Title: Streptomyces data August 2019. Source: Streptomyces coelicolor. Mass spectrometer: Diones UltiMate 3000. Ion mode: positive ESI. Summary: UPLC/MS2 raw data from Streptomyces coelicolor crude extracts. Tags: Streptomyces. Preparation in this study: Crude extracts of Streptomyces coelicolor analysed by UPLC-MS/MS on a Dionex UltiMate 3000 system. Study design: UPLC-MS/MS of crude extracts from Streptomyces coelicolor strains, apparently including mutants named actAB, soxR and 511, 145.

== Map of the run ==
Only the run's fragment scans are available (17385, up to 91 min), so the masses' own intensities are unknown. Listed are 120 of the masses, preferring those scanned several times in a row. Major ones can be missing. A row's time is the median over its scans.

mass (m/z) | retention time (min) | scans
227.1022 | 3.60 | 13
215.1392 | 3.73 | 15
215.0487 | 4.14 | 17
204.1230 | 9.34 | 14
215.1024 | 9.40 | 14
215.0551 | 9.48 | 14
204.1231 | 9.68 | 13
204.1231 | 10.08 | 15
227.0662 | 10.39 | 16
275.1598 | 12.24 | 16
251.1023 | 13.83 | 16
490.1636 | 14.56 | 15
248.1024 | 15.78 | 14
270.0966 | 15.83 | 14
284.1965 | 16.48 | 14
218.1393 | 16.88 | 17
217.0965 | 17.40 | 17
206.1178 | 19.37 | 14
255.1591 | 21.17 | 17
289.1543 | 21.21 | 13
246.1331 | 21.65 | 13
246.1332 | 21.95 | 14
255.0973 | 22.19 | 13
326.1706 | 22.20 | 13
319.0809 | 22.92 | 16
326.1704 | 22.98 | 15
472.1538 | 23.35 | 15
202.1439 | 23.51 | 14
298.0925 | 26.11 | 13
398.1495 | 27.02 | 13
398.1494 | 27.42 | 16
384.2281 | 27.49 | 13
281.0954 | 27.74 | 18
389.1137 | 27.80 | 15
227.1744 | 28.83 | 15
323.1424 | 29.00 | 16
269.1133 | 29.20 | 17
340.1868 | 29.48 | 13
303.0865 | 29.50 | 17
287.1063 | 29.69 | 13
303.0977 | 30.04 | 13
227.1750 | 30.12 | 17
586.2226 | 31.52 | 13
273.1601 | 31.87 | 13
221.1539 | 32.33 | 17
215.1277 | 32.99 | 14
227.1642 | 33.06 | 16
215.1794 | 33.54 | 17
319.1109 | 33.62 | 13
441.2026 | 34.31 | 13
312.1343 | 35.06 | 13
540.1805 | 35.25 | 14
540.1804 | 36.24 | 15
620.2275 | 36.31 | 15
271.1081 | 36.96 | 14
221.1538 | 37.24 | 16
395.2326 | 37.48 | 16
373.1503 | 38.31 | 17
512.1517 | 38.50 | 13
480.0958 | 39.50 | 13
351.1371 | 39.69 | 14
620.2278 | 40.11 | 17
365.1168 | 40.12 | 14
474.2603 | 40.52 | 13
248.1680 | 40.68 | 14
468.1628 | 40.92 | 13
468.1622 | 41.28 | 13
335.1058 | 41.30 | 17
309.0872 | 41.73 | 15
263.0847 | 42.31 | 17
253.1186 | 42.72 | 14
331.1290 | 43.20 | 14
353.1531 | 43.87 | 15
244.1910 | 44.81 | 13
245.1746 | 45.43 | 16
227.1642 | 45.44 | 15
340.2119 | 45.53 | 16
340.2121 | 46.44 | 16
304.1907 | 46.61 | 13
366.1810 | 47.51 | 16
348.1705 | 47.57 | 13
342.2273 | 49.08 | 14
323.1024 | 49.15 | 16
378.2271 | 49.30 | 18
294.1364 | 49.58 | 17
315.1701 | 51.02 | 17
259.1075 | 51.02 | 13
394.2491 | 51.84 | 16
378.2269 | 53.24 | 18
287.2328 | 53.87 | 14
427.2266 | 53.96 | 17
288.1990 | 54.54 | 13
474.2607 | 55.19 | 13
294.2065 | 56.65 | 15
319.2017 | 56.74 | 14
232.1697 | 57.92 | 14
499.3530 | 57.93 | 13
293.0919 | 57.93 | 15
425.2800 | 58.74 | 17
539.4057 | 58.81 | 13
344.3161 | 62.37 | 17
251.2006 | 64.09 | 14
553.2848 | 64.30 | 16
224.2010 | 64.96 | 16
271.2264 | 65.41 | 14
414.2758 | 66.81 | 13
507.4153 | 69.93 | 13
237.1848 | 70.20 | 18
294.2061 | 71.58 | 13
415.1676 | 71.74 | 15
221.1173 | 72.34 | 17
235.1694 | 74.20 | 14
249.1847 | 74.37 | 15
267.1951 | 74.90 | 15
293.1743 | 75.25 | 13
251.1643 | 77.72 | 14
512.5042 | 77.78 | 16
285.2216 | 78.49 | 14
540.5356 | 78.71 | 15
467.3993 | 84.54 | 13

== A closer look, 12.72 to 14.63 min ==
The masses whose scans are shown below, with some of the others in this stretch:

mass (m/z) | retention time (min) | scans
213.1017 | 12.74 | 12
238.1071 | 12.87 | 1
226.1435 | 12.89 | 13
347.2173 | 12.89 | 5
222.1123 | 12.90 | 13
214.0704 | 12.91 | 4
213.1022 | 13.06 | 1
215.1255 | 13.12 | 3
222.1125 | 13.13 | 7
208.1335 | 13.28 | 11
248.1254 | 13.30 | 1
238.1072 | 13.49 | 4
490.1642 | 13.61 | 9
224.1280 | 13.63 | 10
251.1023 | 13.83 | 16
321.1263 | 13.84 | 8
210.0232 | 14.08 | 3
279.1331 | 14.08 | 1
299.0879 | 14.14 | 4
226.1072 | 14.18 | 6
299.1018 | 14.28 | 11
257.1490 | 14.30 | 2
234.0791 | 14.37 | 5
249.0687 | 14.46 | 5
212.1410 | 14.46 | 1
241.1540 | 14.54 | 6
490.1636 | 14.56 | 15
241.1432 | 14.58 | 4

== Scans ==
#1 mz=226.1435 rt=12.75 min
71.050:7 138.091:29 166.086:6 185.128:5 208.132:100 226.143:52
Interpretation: C12H20NO3+; most likely C12H19NO3 as [M+H]+. No structure assigned. (p = 0.98).
Fragment ions: m/z 71.050 C4H7O+; m/z 138.091 C8H12NO+; m/z 166.086 C9H12NO2+; m/z 208.132 C12H18NO2+; m/z 226.143 C12H20NO3+ precursor

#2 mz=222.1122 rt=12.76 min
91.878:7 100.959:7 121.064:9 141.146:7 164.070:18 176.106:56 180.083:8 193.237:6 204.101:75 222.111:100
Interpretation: C12H16NO3+; most likely C12H15NO3 as [M+H]+. No structure assigned. (p = 0.92).
Fragment ions: m/z 121.064 C8H9O+; m/z 164.070 C9H10NO2+; m/z 176.106 C11H14NO+; m/z 204.101 C12H14NO2+; m/z 222.111 C12H16NO3+ precursor

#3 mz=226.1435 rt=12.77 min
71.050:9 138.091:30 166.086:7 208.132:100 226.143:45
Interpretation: C12H20NO3+; most likely C12H19NO3 as [M+H]+. No structure assigned. (p = 0.98).
Fragment ions: m/z 71.050 C4H7O+; m/z 138.091 C8H12NO+; m/z 166.086 C9H12NO2+; m/z 208.132 C12H18NO2+; m/z 226.143 C12H20NO3+ precursor

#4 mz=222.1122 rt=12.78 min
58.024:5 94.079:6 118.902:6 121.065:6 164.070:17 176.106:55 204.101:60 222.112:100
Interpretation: C12H16NO3+; most likely C12H15NO3 as [M+H]+. No structure assigned. (p = 0.94).
Fragment ions: m/z 121.065 C8H9O+; m/z 164.070 C9H10NO2+; m/z 176.106 C11H14NO+; m/z 204.101 C12H14NO2+; m/z 222.112 C12H16NO3+ precursor

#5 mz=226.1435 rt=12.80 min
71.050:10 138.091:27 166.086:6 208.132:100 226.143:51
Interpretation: C12H20NO3+; most likely C12H19NO3 as [M+H]+. No structure assigned. (p = 0.98).
Fragment ions: m/z 71.050 C4H7O+; m/z 138.091 C8H12NO+; m/z 166.086 C9H12NO2+; m/z 208.132 C12H18NO2+; m/z 226.143 C12H20NO3+ precursor

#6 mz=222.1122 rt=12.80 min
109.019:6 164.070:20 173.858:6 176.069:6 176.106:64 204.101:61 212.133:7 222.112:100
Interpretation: C12H16NO3+; most likely C12H15NO3 as [M+H]+. No structure assigned. (p = 0.94).
Fragment ions: m/z 164.070 C9H10NO2+; m/z 176.069 C10H10NO2+; m/z 176.106 C11H14NO+; m/z 204.101 C12H14NO2+; m/z 222.112 C12H16NO3+ precursor

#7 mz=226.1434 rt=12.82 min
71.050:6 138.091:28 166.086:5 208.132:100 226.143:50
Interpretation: C12H20NO3+; most likely C12H19NO3 as [M+H]+. No structure assigned. (p = 0.98).
Fragment ions: m/z 71.050 C4H7O+; m/z 138.091 C8H12NO+; m/z 166.086 C9H12NO2+; m/z 208.132 C12H18NO2+; m/z 226.143 C12H20NO3+ precursor

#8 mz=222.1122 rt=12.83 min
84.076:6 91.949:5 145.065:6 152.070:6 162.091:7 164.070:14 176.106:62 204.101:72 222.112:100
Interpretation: C12H16NO3+; most likely C12H15NO3 as [M+H]+. No structure assigned. (p = 0.96).
Fragment ions: m/z 145.065 C10H9O+; m/z 152.070 C8H10NO2+; m/z 162.091 C10H12NO+; m/z 164.070 C9H10NO2+; m/z 176.106 C11H14NO+; m/z 204.101 C12H14NO2+; m/z 222.112 C12H16NO3+ precursor

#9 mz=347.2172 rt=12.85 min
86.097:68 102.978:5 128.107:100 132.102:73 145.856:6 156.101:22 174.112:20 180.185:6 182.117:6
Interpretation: Ion formula C16H31N2O6+; adduct and structure open. (p = 1.00).
Fragment ions: m/z 86.097 C5H12N+; m/z 128.107 C7H14NO+; m/z 132.102 C6H14NO2+; m/z 156.101 C8H14NO2+; m/z 174.112 C8H16NO3+; m/z 182.117 C10H16NO2+

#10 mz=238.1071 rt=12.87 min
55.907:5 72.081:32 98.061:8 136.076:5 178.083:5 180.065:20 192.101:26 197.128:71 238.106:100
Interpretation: C12H16NO4+; most likely C12H15NO4 as [M+H]+. No structure assigned. (p = 0.77).
Fragment ions: m/z 72.081 C4H10N+; m/z 98.061 C5H8NO+; m/z 136.076 C8H10NO+; m/z 180.065 C9H10NO3+; m/z 192.101 C11H14NO2+; m/z 238.106 C12H16NO4+ precursor

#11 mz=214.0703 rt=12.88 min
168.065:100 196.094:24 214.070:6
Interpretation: Ion formula C9H12NO5+; adduct and structure open. (p = 0.91).
Fragment ions: m/z 168.065 C8H10NO3+; m/z 214.070 C9H12NO5+ precursor
Structure candidates for C9H11NO5 [M+H]+, most likely first: 6-Hydroxydopa, NC(Cc1cc(O)c(O)cc1O)C(=O)O, p=19%; 3,4,5-Trihydroxyphenylalanine, NC(Cc1cc(O)c(O)c(O)c1)C(=O)O, p=5%; something else, p=76%

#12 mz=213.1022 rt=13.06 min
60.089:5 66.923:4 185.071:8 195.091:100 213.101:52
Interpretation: C13H13N2O+; most likely C13H12N2O as [M+H]+. No structure assigned. (p = 0.89).
Fragment ions: m/z 185.071 C11H9N2O+; m/z 195.091 C13H11N2+; m/z 213.101 C13H13N2O+ precursor
Structure candidates for C13H12N2O [M+H]+, most likely first: Cordysinin C, CC(O)c1nccc2c1[nH]c1ccccc12, p=18%; c1ccc2c3c4c(nc2c1)CCCC4ON3, p=14%; something else, p=68%

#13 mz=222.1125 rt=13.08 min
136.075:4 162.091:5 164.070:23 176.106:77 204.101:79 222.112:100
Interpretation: C12H16NO3+; most likely C12H15NO3 as [M+H]+. No structure assigned. (p = 0.96).
Fragment ions: m/z 136.075 C8H10NO+; m/z 162.091 C10H12NO+; m/z 164.070 C9H10NO2+; m/z 176.106 C11H14NO+; m/z 204.101 C12H14NO2+; m/z 222.112 C12H16NO3+ precursor

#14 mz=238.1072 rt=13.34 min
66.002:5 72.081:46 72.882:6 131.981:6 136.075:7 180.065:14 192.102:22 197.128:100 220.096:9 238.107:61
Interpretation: C12H16NO4+; most likely C12H15NO4 as [M+H]+. No structure assigned.

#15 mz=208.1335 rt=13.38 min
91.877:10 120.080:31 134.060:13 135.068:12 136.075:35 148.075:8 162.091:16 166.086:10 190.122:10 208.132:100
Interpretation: Ion formula C12H18NO2+; adduct and structure open. (p = 1.00).
Fragment ions: m/z 120.080 C8H10N+; m/z 134.060 C8H8NO+; m/z 136.075 C8H10NO+; m/z 148.075 C9H10NO+; m/z 162.091 C10H12NO+; m/z 166.086 C9H12NO2+; m/z 190.122 C12H16NO+; m/z 208.132 C12H18NO2+ precursor

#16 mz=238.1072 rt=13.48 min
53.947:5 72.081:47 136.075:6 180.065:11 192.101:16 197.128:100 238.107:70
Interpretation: C12H16NO4+; most likely C12H15NO4 as [M+H]+. No structure assigned.

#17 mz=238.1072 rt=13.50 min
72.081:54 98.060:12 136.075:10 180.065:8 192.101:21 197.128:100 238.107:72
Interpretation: C12H16NO4+; most likely C12H15NO4 as [M+H]+. No structure assigned.

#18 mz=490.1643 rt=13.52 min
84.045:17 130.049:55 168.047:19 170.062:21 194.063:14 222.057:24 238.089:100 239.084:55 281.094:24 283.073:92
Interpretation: Small ions: 84.045 C4H6NO+. Possible markers: 84.045 (glutamate or glutamine fragment).

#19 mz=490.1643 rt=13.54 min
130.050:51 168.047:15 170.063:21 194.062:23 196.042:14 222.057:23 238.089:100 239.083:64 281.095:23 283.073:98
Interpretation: Small ions: 130.050 C5H8NO3+.

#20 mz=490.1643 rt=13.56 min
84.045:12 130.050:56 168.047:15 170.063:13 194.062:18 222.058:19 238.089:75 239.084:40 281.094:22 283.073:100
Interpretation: Small ions: 130.050 C5H8NO3+, 84.045 C4H6NO+.

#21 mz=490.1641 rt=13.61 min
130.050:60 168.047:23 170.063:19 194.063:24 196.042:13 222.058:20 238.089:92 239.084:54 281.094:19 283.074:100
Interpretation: Small ions: 130.050 C5H8NO3+.

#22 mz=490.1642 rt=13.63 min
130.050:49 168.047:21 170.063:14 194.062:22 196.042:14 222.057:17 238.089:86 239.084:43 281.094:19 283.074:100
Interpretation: Small ions: 130.050 C5H8NO3+.

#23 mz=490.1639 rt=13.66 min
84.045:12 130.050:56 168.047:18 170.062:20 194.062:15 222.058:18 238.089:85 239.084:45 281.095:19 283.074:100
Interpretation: Small ions: 130.050 C5H8NO3+, 84.045 C4H6NO+.

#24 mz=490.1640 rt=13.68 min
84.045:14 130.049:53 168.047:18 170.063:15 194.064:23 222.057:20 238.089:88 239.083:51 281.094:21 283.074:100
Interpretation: Small ions: 130.049 C5H8NO3+, 84.045 C4H6NO+.

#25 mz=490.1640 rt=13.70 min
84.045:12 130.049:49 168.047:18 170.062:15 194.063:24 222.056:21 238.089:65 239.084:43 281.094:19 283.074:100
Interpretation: Small ions: 130.049 C5H8NO3+, 84.045 C4H6NO+.

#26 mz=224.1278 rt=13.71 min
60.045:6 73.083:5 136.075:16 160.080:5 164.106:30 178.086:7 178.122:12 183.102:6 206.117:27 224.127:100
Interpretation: Ion formula C12H18NO3+; adduct and structure open. (p = 0.92).
Fragment ions: m/z 60.045 C2H6NO+; m/z 136.075 C8H10NO+; m/z 164.106 C10H14NO+; m/z 178.086 C10H12NO2+; m/z 178.122 C11H16NO+; m/z 183.102 C10H15O3+; m/z 206.117 C12H16NO2+; m/z 224.127 C12H18NO3+ precursor

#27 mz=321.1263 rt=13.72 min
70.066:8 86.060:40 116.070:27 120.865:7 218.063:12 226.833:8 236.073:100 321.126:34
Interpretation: Tentative composition C16H21N2O3S+. (p = 0.50).
Fragment ions: m/z 70.066 C4H8N+; m/z 86.060 C4H8NO+; m/z 116.070 C5H10NO2+; m/z 218.063 C12H12NOS+; m/z 236.073 C12H14NO2S+; m/z 321.126 C16H21N2O3S+ precursor

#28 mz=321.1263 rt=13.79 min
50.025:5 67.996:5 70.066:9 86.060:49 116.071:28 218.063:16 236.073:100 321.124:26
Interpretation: Tentative composition C16H21N2O3S+. (p = 0.50).
Fragment ions: m/z 70.066 C4H8N+; m/z 86.060 C4H8NO+; m/z 116.071 C5H10NO2+; m/z 218.063 C12H12NOS+; m/z 236.073 C12H14NO2S+; m/z 321.124 C16H21N2O3S+ precursor

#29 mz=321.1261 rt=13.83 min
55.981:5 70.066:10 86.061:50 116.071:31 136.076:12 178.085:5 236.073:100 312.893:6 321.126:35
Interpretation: Tentative composition C16H21N2O3S+. (p = 0.50).
Fragment ions: m/z 70.066 C4H8N+; m/z 86.061 C4H8NO+; m/z 116.071 C5H10NO2+; m/z 136.076 C8H10NO+; m/z 178.085 C10H12NO2+; m/z 236.073 C12H14NO2S+; m/z 321.126 C16H21N2O3S+ precursor

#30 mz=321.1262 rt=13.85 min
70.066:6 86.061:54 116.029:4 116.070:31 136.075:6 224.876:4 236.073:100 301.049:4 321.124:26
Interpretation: Tentative composition C16H21N2O3S+. (p = 0.50).
Fragment ions: m/z 70.066 C4H8N+; m/z 86.061 C4H8NO+; m/z 116.070 C5H10NO2+; m/z 136.075 C8H10NO+; m/z 236.073 C12H14NO2S+; m/z 321.124 C16H21N2O3S+ precursor

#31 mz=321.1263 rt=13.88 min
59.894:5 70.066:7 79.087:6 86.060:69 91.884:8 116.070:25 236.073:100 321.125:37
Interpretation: Candidate ion formulas, none certain: C16H21N2O3S+, score 0.54. If right, neutral C16H20N2O3S, [M+H]+. If C16H21N2O3S+: assigned product ions: 236.073 C12H14NO2S+, 116.070 C5H10NO2+, 86.060 C4H8NO+, 70.066 C4H8N+.

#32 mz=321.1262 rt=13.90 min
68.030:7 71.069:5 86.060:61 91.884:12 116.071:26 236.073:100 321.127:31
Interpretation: Small ions: 116.071 C5H10NO2+, 86.060 C4H8NO+. Candidate ion formulas, none certain: C16H21N2O3S+, score 0.30.

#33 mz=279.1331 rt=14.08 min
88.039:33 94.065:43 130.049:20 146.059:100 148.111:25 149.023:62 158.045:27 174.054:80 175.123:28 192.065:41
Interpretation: Tentative composition C14H19N2O4+. (p = 0.59).
Fragment ions: m/z 88.039 C3H6NO2+; m/z 94.065 C6H8N+; m/z 130.049 C5H8NO3+; m/z 146.059 C9H8NO+; m/z 148.111 C10H14N+; m/z 149.023 C8H5O3+; m/z 158.045 C6H8NO4+; m/z 174.054 C10H8NO2+; m/z 175.123 C11H15N2+; m/z 192.065 C10H10NO3+

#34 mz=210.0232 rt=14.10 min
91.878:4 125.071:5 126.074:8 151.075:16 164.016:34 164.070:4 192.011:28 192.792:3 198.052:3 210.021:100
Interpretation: Tentative composition C9H8NO3S+. This spectrum alone may not be enough to confirm it. (p = 0.68).
Fragment ions: m/z 164.016 C8H6NOS+; m/z 192.011 C9H6NO2S+; m/z 210.021 C9H8NO3S+ precursor

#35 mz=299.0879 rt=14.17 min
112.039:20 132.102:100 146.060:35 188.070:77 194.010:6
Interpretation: Candidate ion formulas, none certain: C12H15N2O7+, score 0.66; C13H19N2O2S2+, score 0.19. If right, neutral C12H14N2O7, [M+H]+. If C12H15N2O7+: assigned ions: 188.070 C11H10NO2+, 146.060 C9H8NO+, 112.039 C5H6NO2+.

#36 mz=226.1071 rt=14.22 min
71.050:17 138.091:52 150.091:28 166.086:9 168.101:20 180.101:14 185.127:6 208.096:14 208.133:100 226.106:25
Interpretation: C11H16NO4+; most likely C11H15NO4 as [M+H]+. No structure assigned. (p = 0.85).
Fragment ions: m/z 71.050 C4H7O+; m/z 138.091 C8H12NO+; m/z 150.091 C9H12NO+; m/z 166.086 C9H12NO2+; m/z 168.101 C9H14NO2+; m/z 180.101 C10H14NO2+; m/z 208.096 C11H14NO3+; m/z 226.106 C11H16NO4+ precursor

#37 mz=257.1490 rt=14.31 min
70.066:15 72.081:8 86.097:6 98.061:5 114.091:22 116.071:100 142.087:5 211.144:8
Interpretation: C12H21N2O4+; most likely C12H20N2O4 as [M+H]+. No structure assigned. (p = 0.97).
Fragment ions: m/z 70.066 C4H8N+; m/z 72.081 C4H10N+; m/z 86.097 C5H12N+; m/z 98.061 C5H8NO+; m/z 114.091 C6H12NO+; m/z 116.071 C5H10NO2+; m/z 142.087 C7H12NO2+; m/z 211.144 C11H19N2O2+
Structure candidates for C12H20N2O4 [M+H]+, most likely first: CC(=O)NC(C(=O)N1CCCC1C(=O)O)C(C)C, p=51%; something else, p=49%

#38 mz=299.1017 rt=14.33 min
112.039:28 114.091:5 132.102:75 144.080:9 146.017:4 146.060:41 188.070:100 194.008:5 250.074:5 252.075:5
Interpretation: C16H15N2O4+; most likely C16H14N2O4 as [M+H]+. No structure assigned. (p = 0.98).
Fragment ions: m/z 112.039 C5H6NO2+; m/z 144.080 C10H10N+; m/z 146.060 C9H8NO+; m/z 188.070 C11H10NO2+
Structure candidates for C16H14N2O4 [M+H]+, most likely first: 2-(2-furylcarbonylamino)-3-indol-3-ylpropanoic acid, O=C(NC(Cc1c[nH]c2ccccc12)C(=O)O)c1ccco1, p=11%; something else, p=89%

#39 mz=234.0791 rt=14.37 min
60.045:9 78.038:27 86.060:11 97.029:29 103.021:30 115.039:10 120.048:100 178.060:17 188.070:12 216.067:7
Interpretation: C9H16NO4S+; most likely C9H15NO4S as [M+H]+. No structure assigned. (p = 0.95). Likely class: Fatty Acyls.
Fragment ions: m/z 60.045 C2H6NO+; m/z 78.038 C2H8NS+; m/z 86.060 C4H8NO+; m/z 97.029 C5H5O2+; m/z 103.021 C4H7OS+; m/z 115.039 C5H7O3+; m/z 120.048 C4H10NOS+; m/z 216.067 C9H14NO3S+

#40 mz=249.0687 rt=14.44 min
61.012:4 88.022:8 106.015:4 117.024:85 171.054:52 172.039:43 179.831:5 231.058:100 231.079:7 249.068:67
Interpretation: C12H13N2O2S+; most likely C12H12N2O2S as [M+H]+. No structure assigned. (p = 0.81).
Fragment ions: m/z 61.012 C2H5S+; m/z 88.022 C3H6NS+; m/z 171.054 C10H7N2O+; m/z 172.039 C10H6NO2+; m/z 231.058 C12H11N2OS+; m/z 249.068 C12H13N2O2S+ precursor

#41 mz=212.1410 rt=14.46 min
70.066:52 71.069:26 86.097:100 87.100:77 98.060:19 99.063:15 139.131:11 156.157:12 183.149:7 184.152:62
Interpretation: Small ions: 86.097 C5H12N+, 70.066 C4H8N+. Possible markers: 86.097 (leucine or isoleucine immonium), 70.066 (proline immonium).

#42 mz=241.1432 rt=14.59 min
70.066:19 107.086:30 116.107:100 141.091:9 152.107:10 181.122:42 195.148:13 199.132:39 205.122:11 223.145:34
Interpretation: Neutral losses: 2 H2O to 205.122, C2H2O to 199.132, C2H4O2 to 181.122. Small ions: 107.086 C8H11+, 70.066 C4H8N+. Possible markers: 70.066 (proline immonium).

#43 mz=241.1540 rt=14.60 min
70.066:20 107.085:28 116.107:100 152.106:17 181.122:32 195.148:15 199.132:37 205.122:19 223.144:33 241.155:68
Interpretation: C12H21N2O3+; most likely C12H20N2O3 as [M+H]+. No structure assigned. (p = 0.87).
Fragment ions: m/z 70.066 C4H8N+; m/z 107.085 C8H11+; m/z 116.107 C6H14NO+; m/z 152.106 C9H14NO+; m/z 181.122 C11H17O2+; m/z 195.148 C11H19N2O+; m/z 199.132 C11H19O3+; m/z 223.144 C12H19N2O2+; m/z 241.155 C12H21N2O3+ precursor

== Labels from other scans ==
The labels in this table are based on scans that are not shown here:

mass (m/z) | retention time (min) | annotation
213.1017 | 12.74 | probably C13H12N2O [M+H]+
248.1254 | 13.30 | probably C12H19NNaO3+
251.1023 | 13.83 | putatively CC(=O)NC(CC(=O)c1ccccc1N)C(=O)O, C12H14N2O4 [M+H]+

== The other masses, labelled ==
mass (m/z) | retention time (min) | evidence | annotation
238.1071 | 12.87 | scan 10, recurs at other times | probably C12H15NO4 [M+H]+ (perhaps background, or a peak's tail)
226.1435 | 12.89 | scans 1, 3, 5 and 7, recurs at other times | probably C12H19NO3 [M+H]+ (perhaps background, or a peak's tail)
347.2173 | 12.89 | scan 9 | C16H31N2O6+
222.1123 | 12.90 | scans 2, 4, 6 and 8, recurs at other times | probably C12H15NO3 [M+H]+ (perhaps background, or a peak's tail)
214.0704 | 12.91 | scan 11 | C9H12NO5+
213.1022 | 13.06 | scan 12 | probably C13H12N2O [M+H]+
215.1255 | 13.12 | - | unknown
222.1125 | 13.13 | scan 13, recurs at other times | probably C12H15NO3 [M+H]+ (perhaps background, or a peak's tail)
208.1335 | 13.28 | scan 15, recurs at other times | C12H18NO2+ (perhaps background, or a peak's tail)
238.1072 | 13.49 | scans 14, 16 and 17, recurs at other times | probably C12H15NO4 [M+H]+ (perhaps background, or a peak's tail)
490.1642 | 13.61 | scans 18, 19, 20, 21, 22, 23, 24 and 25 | unknown
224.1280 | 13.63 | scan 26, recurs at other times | C12H18NO3+ (perhaps background, or a peak's tail)
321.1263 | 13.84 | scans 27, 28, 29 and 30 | tentatively C16H21N2O3S+
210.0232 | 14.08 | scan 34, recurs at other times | tentatively C9H8NO3S+ (perhaps background, or a peak's tail)
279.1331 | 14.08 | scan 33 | tentatively C14H19N2O4+
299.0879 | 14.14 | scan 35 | unknown
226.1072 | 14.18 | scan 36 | probably C11H15NO4 [M+H]+
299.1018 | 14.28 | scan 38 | probably C16H14N2O4 [M+H]+
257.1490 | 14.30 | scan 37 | probably C12H20N2O4 [M+H]+
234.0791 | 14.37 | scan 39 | probably C9H15NO4S [M+H]+
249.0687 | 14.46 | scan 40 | probably C12H12N2O2S [M+H]+
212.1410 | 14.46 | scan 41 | unknown
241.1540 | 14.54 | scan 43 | probably C12H20N2O3 [M+H]+
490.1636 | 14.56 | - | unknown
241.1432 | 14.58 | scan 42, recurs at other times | unknown (perhaps background, or a peak's tail)